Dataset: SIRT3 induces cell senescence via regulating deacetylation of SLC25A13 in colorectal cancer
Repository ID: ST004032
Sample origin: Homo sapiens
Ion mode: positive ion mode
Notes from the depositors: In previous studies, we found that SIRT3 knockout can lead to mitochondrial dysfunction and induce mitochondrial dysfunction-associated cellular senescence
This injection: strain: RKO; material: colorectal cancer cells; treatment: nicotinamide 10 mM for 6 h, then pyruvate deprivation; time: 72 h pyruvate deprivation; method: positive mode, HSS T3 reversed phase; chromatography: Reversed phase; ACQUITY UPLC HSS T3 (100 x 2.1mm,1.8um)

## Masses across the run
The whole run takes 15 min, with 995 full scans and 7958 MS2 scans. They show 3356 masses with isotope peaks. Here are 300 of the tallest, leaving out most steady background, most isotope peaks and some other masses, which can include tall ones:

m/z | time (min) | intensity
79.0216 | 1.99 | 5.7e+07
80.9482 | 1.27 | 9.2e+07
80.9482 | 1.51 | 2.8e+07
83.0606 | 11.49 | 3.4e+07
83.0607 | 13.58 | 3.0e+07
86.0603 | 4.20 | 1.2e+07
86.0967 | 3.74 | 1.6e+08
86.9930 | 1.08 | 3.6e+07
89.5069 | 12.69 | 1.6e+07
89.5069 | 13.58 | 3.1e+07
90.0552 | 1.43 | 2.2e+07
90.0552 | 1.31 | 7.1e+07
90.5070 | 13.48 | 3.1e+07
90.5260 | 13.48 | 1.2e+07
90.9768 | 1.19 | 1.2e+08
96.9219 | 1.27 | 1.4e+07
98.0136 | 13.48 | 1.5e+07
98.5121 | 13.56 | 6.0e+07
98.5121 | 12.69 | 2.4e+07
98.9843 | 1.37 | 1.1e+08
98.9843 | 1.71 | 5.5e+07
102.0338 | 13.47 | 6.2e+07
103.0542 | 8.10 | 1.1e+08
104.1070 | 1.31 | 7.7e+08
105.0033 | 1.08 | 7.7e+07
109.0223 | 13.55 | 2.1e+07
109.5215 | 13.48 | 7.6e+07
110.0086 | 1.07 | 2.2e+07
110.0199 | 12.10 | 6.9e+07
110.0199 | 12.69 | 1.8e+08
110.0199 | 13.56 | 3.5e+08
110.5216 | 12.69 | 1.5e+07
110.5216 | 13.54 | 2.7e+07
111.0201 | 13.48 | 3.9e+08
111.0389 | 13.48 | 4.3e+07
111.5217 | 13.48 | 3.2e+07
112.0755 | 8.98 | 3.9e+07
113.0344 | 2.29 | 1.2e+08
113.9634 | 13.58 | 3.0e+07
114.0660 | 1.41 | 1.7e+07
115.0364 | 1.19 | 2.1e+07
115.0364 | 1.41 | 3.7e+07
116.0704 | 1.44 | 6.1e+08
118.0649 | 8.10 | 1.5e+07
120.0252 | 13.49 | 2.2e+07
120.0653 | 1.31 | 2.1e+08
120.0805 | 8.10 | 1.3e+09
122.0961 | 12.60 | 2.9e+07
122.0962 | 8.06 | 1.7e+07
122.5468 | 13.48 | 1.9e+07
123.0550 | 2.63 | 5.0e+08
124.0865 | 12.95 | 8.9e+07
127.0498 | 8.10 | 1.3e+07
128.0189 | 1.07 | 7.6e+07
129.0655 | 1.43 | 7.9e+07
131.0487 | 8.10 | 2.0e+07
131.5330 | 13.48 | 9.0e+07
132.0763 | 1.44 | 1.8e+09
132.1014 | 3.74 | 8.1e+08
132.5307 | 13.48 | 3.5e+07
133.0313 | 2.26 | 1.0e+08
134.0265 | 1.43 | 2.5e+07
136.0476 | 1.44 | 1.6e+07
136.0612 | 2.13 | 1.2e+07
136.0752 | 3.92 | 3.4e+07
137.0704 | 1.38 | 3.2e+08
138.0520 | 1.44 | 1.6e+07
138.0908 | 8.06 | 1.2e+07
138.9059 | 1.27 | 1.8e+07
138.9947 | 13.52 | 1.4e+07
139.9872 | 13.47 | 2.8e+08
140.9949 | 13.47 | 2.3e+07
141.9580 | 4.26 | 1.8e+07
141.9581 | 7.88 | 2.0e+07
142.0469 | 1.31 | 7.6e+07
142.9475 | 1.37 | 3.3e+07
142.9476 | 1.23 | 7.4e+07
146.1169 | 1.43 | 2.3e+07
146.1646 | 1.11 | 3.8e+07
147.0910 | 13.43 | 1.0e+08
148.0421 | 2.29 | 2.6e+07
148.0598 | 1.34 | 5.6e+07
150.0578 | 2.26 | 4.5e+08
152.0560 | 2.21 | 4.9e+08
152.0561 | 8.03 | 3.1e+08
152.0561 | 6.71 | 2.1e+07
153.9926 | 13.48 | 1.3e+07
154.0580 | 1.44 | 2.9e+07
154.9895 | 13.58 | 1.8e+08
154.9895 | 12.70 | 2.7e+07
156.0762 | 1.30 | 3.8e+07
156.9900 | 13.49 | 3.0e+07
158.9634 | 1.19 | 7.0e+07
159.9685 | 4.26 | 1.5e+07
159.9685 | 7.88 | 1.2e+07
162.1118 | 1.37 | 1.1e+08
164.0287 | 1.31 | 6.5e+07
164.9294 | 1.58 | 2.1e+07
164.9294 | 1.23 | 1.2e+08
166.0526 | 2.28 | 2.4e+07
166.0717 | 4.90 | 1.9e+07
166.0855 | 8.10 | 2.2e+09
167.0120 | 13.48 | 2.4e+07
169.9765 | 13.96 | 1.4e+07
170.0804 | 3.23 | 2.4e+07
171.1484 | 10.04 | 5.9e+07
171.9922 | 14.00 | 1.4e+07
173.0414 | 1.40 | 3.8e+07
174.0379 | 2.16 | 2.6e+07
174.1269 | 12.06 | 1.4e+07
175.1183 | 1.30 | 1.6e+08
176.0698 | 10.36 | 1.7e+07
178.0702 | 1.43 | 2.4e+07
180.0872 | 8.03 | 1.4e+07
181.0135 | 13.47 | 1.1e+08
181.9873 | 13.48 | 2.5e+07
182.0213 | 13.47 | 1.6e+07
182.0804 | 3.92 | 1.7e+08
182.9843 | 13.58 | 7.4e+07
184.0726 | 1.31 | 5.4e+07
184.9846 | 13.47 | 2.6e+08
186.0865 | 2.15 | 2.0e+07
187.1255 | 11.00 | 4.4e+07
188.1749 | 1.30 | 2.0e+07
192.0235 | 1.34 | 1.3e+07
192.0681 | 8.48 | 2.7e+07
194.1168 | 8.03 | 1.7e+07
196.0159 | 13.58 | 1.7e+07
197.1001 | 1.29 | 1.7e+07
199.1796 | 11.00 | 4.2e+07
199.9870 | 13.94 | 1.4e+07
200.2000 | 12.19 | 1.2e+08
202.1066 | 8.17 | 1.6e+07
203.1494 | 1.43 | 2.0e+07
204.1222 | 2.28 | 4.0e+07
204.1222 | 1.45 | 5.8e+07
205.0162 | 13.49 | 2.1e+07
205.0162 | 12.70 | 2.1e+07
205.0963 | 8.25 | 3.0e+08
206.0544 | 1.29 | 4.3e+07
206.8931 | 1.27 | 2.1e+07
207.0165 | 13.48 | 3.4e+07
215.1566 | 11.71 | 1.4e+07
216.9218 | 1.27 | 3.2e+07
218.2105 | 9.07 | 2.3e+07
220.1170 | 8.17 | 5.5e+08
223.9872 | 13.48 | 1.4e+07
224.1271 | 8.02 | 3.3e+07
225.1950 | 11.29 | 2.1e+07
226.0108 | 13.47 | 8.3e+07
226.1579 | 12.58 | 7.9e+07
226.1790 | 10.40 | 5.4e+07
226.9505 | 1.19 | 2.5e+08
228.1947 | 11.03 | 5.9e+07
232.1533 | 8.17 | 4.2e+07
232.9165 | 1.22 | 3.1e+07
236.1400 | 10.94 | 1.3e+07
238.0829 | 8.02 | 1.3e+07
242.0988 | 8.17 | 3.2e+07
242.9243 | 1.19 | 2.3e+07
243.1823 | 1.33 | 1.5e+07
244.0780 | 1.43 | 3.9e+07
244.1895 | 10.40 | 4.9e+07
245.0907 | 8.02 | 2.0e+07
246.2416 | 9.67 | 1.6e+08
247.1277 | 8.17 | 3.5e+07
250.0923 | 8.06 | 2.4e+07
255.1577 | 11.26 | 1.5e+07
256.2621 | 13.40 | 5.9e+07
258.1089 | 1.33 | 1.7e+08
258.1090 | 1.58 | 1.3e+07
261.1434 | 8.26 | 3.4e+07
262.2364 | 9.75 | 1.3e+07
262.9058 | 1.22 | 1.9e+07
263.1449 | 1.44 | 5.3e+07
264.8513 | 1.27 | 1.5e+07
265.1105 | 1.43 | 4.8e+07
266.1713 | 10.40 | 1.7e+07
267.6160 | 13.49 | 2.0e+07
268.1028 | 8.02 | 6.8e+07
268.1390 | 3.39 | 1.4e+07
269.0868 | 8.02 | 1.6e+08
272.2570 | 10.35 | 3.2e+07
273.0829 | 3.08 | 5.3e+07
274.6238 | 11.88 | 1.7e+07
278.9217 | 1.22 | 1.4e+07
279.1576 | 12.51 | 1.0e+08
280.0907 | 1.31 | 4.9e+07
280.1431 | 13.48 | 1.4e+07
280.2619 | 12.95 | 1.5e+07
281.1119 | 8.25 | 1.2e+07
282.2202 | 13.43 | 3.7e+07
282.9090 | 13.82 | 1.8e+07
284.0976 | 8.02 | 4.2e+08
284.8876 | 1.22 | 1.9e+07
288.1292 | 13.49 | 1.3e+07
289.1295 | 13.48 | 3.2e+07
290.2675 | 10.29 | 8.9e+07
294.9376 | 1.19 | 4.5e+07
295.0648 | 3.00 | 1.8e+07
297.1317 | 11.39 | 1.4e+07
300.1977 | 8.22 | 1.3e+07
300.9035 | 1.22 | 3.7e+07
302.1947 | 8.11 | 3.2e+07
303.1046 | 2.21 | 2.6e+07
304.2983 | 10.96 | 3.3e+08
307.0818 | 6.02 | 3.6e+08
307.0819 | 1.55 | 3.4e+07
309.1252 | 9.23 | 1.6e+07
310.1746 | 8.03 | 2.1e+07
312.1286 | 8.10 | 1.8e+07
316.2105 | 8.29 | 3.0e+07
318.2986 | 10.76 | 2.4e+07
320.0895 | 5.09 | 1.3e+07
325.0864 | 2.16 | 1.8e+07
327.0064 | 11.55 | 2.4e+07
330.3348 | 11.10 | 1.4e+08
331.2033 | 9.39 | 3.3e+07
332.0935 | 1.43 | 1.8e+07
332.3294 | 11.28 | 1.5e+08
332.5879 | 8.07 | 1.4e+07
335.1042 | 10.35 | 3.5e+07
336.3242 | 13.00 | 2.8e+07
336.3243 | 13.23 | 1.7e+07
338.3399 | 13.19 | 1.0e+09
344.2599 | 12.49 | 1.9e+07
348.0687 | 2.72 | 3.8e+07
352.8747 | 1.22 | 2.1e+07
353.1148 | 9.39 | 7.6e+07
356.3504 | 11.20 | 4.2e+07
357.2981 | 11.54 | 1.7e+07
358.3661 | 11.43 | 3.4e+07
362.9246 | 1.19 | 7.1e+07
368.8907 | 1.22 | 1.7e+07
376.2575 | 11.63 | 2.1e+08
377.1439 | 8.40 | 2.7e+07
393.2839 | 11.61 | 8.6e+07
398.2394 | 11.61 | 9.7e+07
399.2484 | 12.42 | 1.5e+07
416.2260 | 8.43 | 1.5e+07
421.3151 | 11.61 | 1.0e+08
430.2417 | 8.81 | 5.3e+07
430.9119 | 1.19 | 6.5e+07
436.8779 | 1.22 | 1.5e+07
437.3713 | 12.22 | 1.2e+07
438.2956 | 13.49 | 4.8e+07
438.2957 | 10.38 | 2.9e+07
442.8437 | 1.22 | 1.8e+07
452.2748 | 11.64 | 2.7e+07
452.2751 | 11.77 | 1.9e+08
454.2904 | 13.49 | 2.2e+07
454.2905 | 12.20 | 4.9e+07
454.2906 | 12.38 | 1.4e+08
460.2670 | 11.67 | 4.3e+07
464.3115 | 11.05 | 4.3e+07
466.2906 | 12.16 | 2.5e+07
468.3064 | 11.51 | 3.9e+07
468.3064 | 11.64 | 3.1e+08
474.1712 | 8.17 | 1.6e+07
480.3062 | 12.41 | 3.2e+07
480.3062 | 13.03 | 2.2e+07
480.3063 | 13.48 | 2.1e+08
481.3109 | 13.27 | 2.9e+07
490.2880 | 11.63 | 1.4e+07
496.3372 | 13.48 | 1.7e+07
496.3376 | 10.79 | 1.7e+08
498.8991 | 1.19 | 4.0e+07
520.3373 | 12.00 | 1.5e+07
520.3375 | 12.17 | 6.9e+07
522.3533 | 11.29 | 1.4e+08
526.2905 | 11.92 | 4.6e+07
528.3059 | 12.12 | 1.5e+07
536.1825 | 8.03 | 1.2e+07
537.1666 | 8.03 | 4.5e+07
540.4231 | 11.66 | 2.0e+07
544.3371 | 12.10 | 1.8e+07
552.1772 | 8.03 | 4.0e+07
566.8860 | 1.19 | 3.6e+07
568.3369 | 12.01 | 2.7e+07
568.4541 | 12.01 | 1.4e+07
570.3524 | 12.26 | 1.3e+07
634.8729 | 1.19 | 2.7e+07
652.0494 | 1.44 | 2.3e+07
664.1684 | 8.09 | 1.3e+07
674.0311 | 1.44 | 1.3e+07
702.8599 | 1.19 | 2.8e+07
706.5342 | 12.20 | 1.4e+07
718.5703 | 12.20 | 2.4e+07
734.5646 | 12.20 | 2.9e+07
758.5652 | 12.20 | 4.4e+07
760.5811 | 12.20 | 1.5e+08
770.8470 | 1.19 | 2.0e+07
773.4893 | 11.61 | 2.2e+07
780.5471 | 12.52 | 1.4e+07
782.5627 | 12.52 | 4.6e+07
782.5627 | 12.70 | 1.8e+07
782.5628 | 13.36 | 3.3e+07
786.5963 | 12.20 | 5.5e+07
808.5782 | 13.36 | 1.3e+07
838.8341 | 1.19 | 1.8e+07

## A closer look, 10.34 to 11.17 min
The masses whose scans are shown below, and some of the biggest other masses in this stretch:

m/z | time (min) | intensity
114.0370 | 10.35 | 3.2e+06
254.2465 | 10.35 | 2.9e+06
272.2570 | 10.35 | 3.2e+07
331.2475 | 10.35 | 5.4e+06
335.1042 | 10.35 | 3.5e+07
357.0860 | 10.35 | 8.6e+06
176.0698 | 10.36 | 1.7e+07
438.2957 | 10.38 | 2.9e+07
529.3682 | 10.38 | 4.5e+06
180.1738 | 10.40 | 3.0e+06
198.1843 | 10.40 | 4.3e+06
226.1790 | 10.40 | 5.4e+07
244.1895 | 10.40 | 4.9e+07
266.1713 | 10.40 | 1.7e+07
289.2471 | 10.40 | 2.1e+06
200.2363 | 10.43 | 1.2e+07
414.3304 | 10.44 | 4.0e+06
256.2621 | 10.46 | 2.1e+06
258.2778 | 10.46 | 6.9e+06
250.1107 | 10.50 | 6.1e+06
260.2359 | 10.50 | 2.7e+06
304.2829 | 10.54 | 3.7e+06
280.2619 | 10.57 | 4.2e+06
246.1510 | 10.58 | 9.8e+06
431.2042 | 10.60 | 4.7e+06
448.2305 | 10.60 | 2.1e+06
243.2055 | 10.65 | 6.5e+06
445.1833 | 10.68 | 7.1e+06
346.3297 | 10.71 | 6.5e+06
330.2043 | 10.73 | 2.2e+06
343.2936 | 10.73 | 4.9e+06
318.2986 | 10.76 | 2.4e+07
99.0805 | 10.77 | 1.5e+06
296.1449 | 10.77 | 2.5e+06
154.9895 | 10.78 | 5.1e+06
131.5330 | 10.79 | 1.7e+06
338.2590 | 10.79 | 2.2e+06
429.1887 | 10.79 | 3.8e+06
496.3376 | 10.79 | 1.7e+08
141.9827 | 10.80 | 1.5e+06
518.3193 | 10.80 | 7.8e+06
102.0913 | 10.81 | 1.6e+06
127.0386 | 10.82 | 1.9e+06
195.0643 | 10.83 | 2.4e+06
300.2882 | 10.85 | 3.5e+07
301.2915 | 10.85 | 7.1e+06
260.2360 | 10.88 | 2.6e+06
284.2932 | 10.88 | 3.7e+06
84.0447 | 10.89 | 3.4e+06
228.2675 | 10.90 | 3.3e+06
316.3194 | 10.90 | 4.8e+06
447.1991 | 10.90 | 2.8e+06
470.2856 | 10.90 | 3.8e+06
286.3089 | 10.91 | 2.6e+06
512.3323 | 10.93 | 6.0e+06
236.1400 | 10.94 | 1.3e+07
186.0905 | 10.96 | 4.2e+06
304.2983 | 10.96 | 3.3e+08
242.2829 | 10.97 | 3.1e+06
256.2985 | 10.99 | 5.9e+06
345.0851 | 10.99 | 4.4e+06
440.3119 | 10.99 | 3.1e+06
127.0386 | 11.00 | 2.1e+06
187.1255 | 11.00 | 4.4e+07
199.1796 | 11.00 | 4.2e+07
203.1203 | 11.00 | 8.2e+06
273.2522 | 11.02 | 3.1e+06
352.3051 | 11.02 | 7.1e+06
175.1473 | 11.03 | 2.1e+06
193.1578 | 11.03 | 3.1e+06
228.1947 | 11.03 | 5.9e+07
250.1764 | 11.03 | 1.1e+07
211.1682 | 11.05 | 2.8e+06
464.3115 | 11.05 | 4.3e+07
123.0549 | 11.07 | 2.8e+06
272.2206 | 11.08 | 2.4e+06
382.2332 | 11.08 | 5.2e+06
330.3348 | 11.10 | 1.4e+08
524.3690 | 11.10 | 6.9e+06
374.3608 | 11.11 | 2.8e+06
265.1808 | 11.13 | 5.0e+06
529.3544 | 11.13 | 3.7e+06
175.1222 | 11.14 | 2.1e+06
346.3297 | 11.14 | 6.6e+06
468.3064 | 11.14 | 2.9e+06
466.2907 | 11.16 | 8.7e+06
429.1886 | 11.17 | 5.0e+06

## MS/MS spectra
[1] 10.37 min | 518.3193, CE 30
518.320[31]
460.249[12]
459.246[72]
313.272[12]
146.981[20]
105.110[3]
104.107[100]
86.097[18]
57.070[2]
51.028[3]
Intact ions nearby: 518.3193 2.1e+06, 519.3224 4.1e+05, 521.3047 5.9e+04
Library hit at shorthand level: LPC 16:0 | C24H50NO7P | [M+Na]+.

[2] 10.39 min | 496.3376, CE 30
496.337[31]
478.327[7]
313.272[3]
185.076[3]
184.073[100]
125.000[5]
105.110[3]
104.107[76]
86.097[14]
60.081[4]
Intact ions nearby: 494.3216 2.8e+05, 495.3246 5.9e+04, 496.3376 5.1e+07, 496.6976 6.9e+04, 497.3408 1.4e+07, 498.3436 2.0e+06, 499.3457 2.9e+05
Appears at about the same time as scan 1, and together they fit one molecule, C24H50NO7P, as [M+Na]+ there and [M+H]+ here. LPC 16:0, C24H50NO7P, [M+H]+; lysophosphatidylcholine by its class-specific fragments.

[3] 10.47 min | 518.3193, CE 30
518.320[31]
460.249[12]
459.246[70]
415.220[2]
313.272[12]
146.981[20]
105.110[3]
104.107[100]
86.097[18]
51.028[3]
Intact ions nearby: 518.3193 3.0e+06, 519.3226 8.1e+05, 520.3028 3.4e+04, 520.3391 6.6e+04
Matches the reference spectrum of LPC 16:0: C24H50NO7P, ion [M+Na]+. Branching and the place of the chain on the backbone are not determined.

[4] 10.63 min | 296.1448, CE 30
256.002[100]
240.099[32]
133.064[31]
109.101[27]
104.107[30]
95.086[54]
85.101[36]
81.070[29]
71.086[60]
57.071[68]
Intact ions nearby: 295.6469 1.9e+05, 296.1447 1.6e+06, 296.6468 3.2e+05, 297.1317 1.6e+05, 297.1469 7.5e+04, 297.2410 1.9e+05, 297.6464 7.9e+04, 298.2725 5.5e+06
Low-mass fragments fit 104.107 C5H14NO+, 95.086 C7H11+, 85.101 C6H13+, 81.070 C6H9+, 71.086 C5H11+.

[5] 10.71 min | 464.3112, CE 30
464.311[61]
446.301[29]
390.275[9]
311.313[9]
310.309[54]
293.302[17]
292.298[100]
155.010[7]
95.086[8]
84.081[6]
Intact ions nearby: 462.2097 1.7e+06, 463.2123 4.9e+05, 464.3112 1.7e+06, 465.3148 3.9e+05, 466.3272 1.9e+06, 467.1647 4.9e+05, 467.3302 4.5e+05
Composition C23H47NO6P+; not identified further.

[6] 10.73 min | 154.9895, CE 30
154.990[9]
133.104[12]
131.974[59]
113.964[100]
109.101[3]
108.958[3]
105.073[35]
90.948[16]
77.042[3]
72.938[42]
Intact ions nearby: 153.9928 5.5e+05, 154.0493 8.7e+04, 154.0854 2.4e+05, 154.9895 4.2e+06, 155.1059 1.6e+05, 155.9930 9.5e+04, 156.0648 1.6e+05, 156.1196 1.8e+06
Reads as inorganic or metal-containing ion. (p = 0.80)

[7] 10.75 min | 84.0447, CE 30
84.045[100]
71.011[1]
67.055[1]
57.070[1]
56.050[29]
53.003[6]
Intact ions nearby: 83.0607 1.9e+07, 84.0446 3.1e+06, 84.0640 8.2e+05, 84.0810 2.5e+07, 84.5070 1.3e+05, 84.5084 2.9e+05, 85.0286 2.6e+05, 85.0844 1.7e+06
Neutral losses: CO to 56.050. The spectrum may be mixed.

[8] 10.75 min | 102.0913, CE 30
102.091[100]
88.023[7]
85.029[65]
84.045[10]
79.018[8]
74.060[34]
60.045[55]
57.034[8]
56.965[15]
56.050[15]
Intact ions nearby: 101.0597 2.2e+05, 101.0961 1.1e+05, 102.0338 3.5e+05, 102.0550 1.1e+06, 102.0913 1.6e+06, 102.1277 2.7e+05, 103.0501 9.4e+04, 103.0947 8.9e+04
Neutral losses: C2H4 to 74.060, C3H6 to 60.045. Tentative composition C5H12NO+. (p = 0.87) The spectrum may be mixed.

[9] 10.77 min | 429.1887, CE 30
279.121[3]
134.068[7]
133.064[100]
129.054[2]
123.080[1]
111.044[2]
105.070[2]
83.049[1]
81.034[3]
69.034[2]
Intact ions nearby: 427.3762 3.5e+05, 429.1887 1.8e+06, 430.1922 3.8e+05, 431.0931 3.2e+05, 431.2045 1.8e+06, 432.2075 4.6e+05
Tentative composition C24H29O7+. (p = 0.88)

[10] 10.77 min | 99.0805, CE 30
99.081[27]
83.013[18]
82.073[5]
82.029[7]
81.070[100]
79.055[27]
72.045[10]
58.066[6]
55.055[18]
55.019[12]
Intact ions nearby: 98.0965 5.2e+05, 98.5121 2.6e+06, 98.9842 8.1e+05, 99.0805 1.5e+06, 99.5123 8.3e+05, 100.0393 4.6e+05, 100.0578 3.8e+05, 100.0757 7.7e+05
Neutral losses: H2O to 81.070. C6H11O+; most likely C6H10O as [M+H]+. No structure assigned. (p = 0.77) The spectrum may be mixed.
Ranked candidates for C6H10O [M+H]+: Cyclohexanone, O=C1CCCCC1 0.25; 3-methylcyclopentanone, CC1CCC(=O)C1 0.08; 4-hexen-3-one, CC=CC(=O)CC 0.07; none of these 0.60

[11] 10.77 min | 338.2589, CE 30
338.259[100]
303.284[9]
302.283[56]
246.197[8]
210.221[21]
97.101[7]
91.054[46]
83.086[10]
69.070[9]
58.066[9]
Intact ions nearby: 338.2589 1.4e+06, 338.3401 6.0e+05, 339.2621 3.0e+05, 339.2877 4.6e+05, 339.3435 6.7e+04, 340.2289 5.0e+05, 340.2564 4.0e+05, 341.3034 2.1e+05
Neutral losses: HCl to 302.283. Low-mass fragments fit 97.101 C7H13+, 91.054 C7H7+, 83.086 C6H11+, 69.070 C5H9+.

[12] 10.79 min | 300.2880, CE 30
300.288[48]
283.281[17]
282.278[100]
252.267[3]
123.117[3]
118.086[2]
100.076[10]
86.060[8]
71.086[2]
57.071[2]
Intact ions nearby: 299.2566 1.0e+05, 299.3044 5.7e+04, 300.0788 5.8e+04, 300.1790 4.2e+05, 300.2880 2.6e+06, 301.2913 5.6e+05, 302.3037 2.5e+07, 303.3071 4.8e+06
Neutral losses: H2O to 282.278. Composition C18H38NO2+; not identified further.

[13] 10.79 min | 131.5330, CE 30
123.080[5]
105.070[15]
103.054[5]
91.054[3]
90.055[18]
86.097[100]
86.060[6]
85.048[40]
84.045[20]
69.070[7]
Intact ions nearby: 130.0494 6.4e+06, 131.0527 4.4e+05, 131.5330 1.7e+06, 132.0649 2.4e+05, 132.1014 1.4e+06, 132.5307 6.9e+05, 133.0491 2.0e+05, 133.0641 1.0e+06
Unknown. The spectrum may be mixed.

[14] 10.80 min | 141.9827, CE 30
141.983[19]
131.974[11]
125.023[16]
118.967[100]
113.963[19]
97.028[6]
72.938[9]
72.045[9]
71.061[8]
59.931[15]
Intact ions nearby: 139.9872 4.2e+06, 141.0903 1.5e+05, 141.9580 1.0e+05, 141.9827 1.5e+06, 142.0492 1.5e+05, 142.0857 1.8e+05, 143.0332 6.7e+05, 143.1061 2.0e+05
Reads as inorganic or metal-containing ion. (p = 0.80)

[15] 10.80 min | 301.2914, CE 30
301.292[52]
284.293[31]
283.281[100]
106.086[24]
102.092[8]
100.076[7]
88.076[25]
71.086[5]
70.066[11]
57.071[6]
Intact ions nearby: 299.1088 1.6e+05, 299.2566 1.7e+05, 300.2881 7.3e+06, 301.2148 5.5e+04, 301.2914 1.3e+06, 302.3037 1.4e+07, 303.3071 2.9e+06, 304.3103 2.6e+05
Neutral losses: H2O to 283.281. Composition C18H38NO2+; not identified further. The selected precursor is its M+1 isotope peak.

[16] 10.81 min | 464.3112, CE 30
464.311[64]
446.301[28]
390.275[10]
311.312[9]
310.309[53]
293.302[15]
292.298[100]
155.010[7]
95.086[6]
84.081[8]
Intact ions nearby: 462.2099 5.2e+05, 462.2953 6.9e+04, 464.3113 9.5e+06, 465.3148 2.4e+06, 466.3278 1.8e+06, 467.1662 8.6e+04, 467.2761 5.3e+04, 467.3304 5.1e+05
Composition C23H47NO6P+; not identified further.

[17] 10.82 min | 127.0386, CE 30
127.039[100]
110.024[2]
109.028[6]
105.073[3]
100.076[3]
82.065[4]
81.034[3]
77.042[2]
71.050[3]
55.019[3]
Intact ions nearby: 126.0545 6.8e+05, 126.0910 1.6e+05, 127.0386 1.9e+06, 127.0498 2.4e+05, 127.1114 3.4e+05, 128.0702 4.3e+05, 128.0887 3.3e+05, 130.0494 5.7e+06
Neutral losses: H2O to 109.028, CH2O2 to 81.034. Low-mass fragments fit 109.028 C6H5O2+, 81.034 C5H5O+, 71.050 C4H7O+.

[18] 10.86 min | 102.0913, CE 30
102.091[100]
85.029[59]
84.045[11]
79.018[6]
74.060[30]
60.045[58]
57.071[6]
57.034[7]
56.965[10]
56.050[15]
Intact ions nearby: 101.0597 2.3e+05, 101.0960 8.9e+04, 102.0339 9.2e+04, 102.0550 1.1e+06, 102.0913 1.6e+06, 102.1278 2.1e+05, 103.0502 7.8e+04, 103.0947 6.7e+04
Neutral losses: C2H4 to 74.060, C3H6 to 60.045, C2H7N to 57.034, C2H6O to 56.050. Composition C5H12NO+; not identified further. (p = 0.90)

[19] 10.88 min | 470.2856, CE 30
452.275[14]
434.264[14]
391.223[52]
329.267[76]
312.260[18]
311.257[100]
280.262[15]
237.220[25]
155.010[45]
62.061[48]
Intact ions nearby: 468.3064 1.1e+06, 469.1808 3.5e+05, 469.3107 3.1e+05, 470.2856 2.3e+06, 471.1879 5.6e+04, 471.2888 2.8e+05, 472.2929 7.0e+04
Low-mass fragments fit 62.061 C2H8NO+.

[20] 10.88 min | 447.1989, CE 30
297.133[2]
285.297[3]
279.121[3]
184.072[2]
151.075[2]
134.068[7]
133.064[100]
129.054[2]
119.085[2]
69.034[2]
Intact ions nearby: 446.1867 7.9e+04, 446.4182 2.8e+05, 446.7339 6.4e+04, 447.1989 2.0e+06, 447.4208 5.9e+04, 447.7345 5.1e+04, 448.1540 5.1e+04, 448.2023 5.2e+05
C24H31O8+; most likely C24H30O8 as [M+H]+. No structure assigned. (p = 0.89) Class: Benzene and substituted derivatives.

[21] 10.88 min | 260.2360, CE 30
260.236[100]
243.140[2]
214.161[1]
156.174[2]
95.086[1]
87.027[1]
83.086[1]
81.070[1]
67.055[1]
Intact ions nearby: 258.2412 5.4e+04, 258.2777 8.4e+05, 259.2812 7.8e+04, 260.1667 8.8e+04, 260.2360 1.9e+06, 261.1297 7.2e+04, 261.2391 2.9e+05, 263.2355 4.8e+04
Tentative composition C18H30N+. (p = 0.83)

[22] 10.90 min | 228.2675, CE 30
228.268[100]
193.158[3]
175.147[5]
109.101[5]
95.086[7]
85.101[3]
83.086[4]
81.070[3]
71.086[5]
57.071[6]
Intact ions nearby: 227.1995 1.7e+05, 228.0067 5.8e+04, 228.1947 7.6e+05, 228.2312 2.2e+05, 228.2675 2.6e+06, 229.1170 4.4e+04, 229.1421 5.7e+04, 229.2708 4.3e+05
Composition C15H34N+; not identified further.

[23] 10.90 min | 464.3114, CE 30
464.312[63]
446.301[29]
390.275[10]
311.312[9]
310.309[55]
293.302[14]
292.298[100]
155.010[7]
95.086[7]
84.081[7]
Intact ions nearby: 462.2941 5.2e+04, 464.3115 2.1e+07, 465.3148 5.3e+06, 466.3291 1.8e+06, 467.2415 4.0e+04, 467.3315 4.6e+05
C23H47NO6P+; most likely C23H46NO6P as [M+H]+. No structure assigned.

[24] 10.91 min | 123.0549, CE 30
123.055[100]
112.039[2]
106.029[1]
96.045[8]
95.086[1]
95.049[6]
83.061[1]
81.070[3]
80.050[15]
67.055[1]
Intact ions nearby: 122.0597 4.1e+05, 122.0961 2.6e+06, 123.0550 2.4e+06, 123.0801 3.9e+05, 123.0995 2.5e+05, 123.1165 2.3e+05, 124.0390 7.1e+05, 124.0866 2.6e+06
Neutral losses: HCN to 96.045, HNCO to 80.050. Tentatively Nicotinamide, NC(=O)c1cccnc1 (C6H6N2O, [M+H]+). (p = 0.57). Class: Pyridines and derivatives.
Ranked candidates for C6H6N2O [M+H]+: Nicotinamide, NC(=O)c1cccnc1 0.57; none of these 0.43

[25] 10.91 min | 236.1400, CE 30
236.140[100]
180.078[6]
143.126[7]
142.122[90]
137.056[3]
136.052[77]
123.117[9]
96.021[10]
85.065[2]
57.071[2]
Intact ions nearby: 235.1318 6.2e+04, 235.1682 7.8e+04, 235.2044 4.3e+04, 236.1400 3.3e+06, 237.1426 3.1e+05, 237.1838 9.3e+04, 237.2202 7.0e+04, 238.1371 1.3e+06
Low-mass fragments fit 142.122 C8H16NO+, 123.117 C9H15+. Formula candidates: C11H23ClNO2+ 0.27.

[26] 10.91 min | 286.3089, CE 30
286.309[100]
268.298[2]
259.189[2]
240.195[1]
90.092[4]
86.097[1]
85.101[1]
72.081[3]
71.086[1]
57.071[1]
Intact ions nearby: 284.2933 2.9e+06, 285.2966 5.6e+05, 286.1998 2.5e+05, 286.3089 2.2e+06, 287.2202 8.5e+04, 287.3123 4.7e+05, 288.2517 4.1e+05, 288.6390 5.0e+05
Neutral losses: H2O to 268.298. C18H40NO+; most likely C18H40NO as [M]+. No structure assigned. (p = 0.77).
Ranked candidates for C18H40NO [M]+: 2-hydroxyethyl-dimethyl-tetradecylazanium, CCCCCCCCCCCCCC[N+](C)(C)CCO 0.48; none of these 0.52

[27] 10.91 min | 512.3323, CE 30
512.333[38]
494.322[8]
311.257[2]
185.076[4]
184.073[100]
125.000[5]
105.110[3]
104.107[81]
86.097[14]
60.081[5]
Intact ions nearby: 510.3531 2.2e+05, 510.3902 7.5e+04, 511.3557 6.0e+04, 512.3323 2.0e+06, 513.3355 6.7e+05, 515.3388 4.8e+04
A weak lead: LPC 16:0;O, C24H50NO8P, [M+H]+. (p = 0.99)

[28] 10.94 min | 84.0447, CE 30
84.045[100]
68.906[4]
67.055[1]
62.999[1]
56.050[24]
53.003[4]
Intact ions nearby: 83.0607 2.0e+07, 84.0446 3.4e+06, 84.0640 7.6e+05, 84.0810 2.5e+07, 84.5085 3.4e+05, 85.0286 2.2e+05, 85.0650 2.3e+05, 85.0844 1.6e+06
Neutral losses: CO to 56.050. The spectrum may be mixed.

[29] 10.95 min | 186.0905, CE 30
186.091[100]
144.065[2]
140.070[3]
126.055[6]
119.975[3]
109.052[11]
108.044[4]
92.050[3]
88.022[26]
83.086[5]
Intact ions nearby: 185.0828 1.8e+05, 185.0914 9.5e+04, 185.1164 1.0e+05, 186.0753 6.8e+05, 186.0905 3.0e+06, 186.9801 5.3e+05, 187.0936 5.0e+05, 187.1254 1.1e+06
Neutral losses: C6H6 to 108.044. Composition C12H12NO+; not identified further.

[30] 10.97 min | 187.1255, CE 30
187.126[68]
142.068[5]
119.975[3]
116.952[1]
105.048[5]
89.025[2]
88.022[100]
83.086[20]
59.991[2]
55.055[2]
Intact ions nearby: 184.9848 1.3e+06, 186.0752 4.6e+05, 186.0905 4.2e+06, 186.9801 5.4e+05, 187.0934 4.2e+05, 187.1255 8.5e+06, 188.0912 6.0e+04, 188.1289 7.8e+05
Likely 3-cyclohexyl-1,1-dimethylthiourea, CN(C)C(=S)NC1CCCCC1 (C9H18N2S, [M+H]+). (p = 0.75).
Ranked candidates for C9H18N2S [M+H]+: 3-cyclohexyl-1,1-dimethylthiourea, CN(C)C(=S)NC1CCCCC1 0.75; none of these 0.25

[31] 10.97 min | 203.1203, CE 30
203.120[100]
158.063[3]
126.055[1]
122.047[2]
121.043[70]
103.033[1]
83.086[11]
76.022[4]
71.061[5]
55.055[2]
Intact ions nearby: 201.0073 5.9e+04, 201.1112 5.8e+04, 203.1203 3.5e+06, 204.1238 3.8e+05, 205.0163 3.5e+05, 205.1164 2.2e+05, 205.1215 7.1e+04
C9H19N2OS+; most likely C9H18N2OS as [M+H]+. No structure assigned. (p = 0.87)

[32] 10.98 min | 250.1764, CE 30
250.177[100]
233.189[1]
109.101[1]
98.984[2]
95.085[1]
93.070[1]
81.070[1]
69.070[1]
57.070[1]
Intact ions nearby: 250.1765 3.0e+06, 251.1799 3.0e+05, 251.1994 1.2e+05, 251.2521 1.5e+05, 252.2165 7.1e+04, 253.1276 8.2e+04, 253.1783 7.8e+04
Composition C13H25NNaO2+; not identified further. (p = 0.98) Class: Fatty Acyls. This ion alone may not settle the call.

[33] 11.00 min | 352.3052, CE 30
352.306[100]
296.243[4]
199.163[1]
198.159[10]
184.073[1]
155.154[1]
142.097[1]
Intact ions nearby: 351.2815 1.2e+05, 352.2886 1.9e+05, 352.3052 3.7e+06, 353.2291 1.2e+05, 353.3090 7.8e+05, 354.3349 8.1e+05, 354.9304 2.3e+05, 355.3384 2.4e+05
Neutral losses: C4H8 to 296.243. Low-mass fragments fit 155.154 C9H19N2+, 142.097 C6H12N3O+.

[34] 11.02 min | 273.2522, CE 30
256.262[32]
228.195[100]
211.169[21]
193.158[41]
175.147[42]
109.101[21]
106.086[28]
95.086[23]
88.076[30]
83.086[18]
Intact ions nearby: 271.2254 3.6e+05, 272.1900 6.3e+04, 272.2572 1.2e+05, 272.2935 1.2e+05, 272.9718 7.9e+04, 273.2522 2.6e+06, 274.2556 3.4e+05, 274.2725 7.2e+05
Neutral losses: C2H7N to 228.195. Low-mass fragments fit 106.086 C4H12NO2+, 88.076 C4H10NO+, 83.086 C6H11+. Formula candidates: C15H33N2O2+ 0.31.

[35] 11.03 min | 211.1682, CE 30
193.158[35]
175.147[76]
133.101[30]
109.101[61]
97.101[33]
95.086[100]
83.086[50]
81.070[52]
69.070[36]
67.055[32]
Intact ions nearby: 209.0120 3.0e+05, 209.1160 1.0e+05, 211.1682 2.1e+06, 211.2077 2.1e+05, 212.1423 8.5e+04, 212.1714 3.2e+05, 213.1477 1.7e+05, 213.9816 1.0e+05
Neutral losses: H2O to 193.158, 2 H2O to 175.147. Probably FA 13:1;O, C13H24O3, as [M+H-H2O]+. (p = 0.74)

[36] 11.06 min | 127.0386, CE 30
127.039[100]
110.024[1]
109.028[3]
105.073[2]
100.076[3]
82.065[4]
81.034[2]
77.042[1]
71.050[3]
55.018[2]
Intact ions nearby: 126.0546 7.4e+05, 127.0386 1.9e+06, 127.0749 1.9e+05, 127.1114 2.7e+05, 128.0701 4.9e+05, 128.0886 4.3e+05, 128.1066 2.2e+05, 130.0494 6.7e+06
Neutral losses: H2O to 109.028, CH2O2 to 81.034. Low-mass fragments fit 109.028 C6H5O2+, 81.034 C5H5O+, 71.050 C4H7O+, 55.018 C3H3O+.

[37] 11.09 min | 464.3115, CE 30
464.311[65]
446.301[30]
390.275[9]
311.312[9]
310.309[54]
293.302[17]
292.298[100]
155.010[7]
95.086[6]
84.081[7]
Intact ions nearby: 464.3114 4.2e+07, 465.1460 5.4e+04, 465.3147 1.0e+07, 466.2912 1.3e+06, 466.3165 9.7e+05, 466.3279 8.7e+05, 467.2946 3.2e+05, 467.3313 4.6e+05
Composition C23H47NO6P+; not identified further.

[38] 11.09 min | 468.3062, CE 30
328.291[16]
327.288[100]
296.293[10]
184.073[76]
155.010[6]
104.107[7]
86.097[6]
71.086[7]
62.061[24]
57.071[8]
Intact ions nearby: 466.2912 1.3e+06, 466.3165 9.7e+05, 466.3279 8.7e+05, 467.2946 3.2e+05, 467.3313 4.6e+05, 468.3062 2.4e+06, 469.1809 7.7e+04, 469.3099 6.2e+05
Composition C22H47NO7P+; not identified further.

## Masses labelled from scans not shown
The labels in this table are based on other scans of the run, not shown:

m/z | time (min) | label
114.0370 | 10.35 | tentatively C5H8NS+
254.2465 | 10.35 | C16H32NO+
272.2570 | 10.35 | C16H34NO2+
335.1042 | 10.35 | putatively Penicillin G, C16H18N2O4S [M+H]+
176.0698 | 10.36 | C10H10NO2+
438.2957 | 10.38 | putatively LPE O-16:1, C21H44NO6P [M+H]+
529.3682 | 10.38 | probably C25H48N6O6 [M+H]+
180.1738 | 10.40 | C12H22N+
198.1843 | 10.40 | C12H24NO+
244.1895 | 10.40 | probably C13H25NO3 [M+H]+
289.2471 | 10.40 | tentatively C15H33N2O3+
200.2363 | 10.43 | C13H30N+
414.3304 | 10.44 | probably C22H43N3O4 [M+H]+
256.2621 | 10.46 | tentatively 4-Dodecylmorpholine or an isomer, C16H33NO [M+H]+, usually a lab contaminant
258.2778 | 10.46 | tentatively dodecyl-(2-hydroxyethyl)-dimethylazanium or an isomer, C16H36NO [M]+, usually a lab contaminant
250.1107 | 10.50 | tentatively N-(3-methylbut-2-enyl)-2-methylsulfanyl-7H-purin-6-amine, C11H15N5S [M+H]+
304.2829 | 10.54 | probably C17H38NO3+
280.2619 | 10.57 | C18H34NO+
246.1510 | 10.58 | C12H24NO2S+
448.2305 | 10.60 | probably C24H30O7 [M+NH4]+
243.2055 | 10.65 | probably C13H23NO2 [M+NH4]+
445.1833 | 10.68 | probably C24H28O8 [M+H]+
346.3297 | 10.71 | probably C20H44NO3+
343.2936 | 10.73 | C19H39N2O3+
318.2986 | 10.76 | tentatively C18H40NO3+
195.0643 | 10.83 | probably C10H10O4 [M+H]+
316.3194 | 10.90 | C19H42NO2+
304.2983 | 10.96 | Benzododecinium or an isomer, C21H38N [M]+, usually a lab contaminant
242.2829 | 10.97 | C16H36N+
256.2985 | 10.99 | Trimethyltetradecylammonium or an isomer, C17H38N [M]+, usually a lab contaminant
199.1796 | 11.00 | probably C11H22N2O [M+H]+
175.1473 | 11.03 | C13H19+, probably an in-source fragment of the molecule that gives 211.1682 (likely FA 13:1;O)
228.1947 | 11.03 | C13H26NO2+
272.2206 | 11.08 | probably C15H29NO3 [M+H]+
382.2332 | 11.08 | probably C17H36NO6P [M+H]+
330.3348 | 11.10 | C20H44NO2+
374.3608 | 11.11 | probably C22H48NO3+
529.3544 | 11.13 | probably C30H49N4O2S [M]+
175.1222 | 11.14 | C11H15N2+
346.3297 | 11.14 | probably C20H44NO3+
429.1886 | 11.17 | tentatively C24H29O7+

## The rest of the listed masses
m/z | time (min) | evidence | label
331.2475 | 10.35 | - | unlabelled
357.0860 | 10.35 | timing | probably [M+Na]+ of the molecule that gives 335.1042 (putatively Penicillin G)
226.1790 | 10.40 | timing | probably [M+H-H2O]+ of the molecule that gives 244.1895 (C13H25NO3)
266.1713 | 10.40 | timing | probably [M+Na]+ of the molecule that gives 244.1895 (C13H25NO3)
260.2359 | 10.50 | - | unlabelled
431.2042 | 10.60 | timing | probably [M+H]+ of the molecule that gives 448.2305 (C24H30O7)
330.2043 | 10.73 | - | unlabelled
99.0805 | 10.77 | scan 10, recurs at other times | probably C6H10O [M+H]+ (the spectrum may be mixed) (perhaps background, or a peak's tail)
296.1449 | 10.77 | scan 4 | unlabelled
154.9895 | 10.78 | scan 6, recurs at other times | probably an inorganic or metal-containing ion (perhaps background, or a peak's tail)
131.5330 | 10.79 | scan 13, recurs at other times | unlabelled (perhaps background, or a peak's tail)
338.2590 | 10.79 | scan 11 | unlabelled
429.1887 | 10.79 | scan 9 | tentatively C24H29O7+
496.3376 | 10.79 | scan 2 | LPC 16:0, C24H50NO7P [M+H]+
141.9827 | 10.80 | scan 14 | probably an inorganic or metal-containing ion
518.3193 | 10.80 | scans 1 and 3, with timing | probably [M+Na]+ of the molecule that gives 496.3376 (LPC 16:0)
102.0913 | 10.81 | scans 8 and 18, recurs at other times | tentatively C5H12NO+ (the spectrum may be mixed) (perhaps background, or a peak's tail)
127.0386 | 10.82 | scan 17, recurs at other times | unlabelled (perhaps background, or a peak's tail)
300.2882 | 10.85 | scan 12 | probably C18H38NO2+
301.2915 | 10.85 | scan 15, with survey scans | probably an isotope peak of 300.2882
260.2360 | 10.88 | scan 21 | tentatively C18H30N+
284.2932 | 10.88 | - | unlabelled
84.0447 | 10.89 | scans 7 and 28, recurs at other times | unlabelled (perhaps background, or a peak's tail)
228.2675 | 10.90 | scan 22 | probably C15H34N+
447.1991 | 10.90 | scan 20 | probably C24H30O8 [M+H]+
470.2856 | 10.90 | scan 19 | unlabelled
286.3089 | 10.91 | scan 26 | probably C18H40NO [M]+
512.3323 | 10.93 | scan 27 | tentatively LPC 16:0;O, C24H50NO8P [M+H]+
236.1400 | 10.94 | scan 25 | unlabelled
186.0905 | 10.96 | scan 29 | probably C12H12NO+
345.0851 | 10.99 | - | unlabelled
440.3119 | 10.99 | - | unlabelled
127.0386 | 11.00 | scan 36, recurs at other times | unlabelled (perhaps background, or a peak's tail)
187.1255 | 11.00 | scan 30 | likely 3-cyclohexyl-1,1-dimethylthiourea, C9H18N2S [M+H]+
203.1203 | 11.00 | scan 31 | probably C9H18N2OS [M+H]+
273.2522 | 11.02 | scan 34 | unlabelled
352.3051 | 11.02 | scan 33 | unlabelled
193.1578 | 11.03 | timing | probably [M+H-2H2O]+ of the molecule that gives 211.1682 (likely FA 13:1;O)
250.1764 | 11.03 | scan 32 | probably C13H25NNaO2+
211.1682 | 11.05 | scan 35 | likely FA 13:1;O, C13H24O3 [M+H-H2O]+
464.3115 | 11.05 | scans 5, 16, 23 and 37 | probably C23H46NO6P [M+H]+
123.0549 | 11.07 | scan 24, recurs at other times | tentatively Nicotinamide, C6H6N2O [M+H]+ (perhaps background, or a peak's tail)
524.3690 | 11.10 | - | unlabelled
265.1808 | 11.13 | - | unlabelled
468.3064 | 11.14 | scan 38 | probably C22H47NO7P+
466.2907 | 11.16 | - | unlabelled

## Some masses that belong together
- At 10.35 min, 2 masses probably come from one molecule, putatively Penicillin G (C16H18N2O4S): 335.1042 [M+H]+ and 357.0860 [M+Na]+.
- At 10.40 min, 3 masses probably come from one molecule, C13H25NO3: 244.1895 [M+H]+, 266.1713 [M+Na]+ and 226.1790 [M+H-H2O]+.
- At 10.60 min, 2 masses probably come from one molecule, C24H30O7: 448.2305 [M+NH4]+ and 431.2042 [M+H]+.
- At 10.79 min, 2 masses probably come from one molecule, LPC 16:0 (C24H50NO7P): 496.3376 [M+H]+ and 518.3193 [M+Na]+.
- At 11.05 min, 3 masses probably come from one molecule, likely FA 13:1;O (C13H24O3): 211.1682 [M+H-H2O]+, 193.1578 [M+H-2H2O]+ and 175.1473 fragment.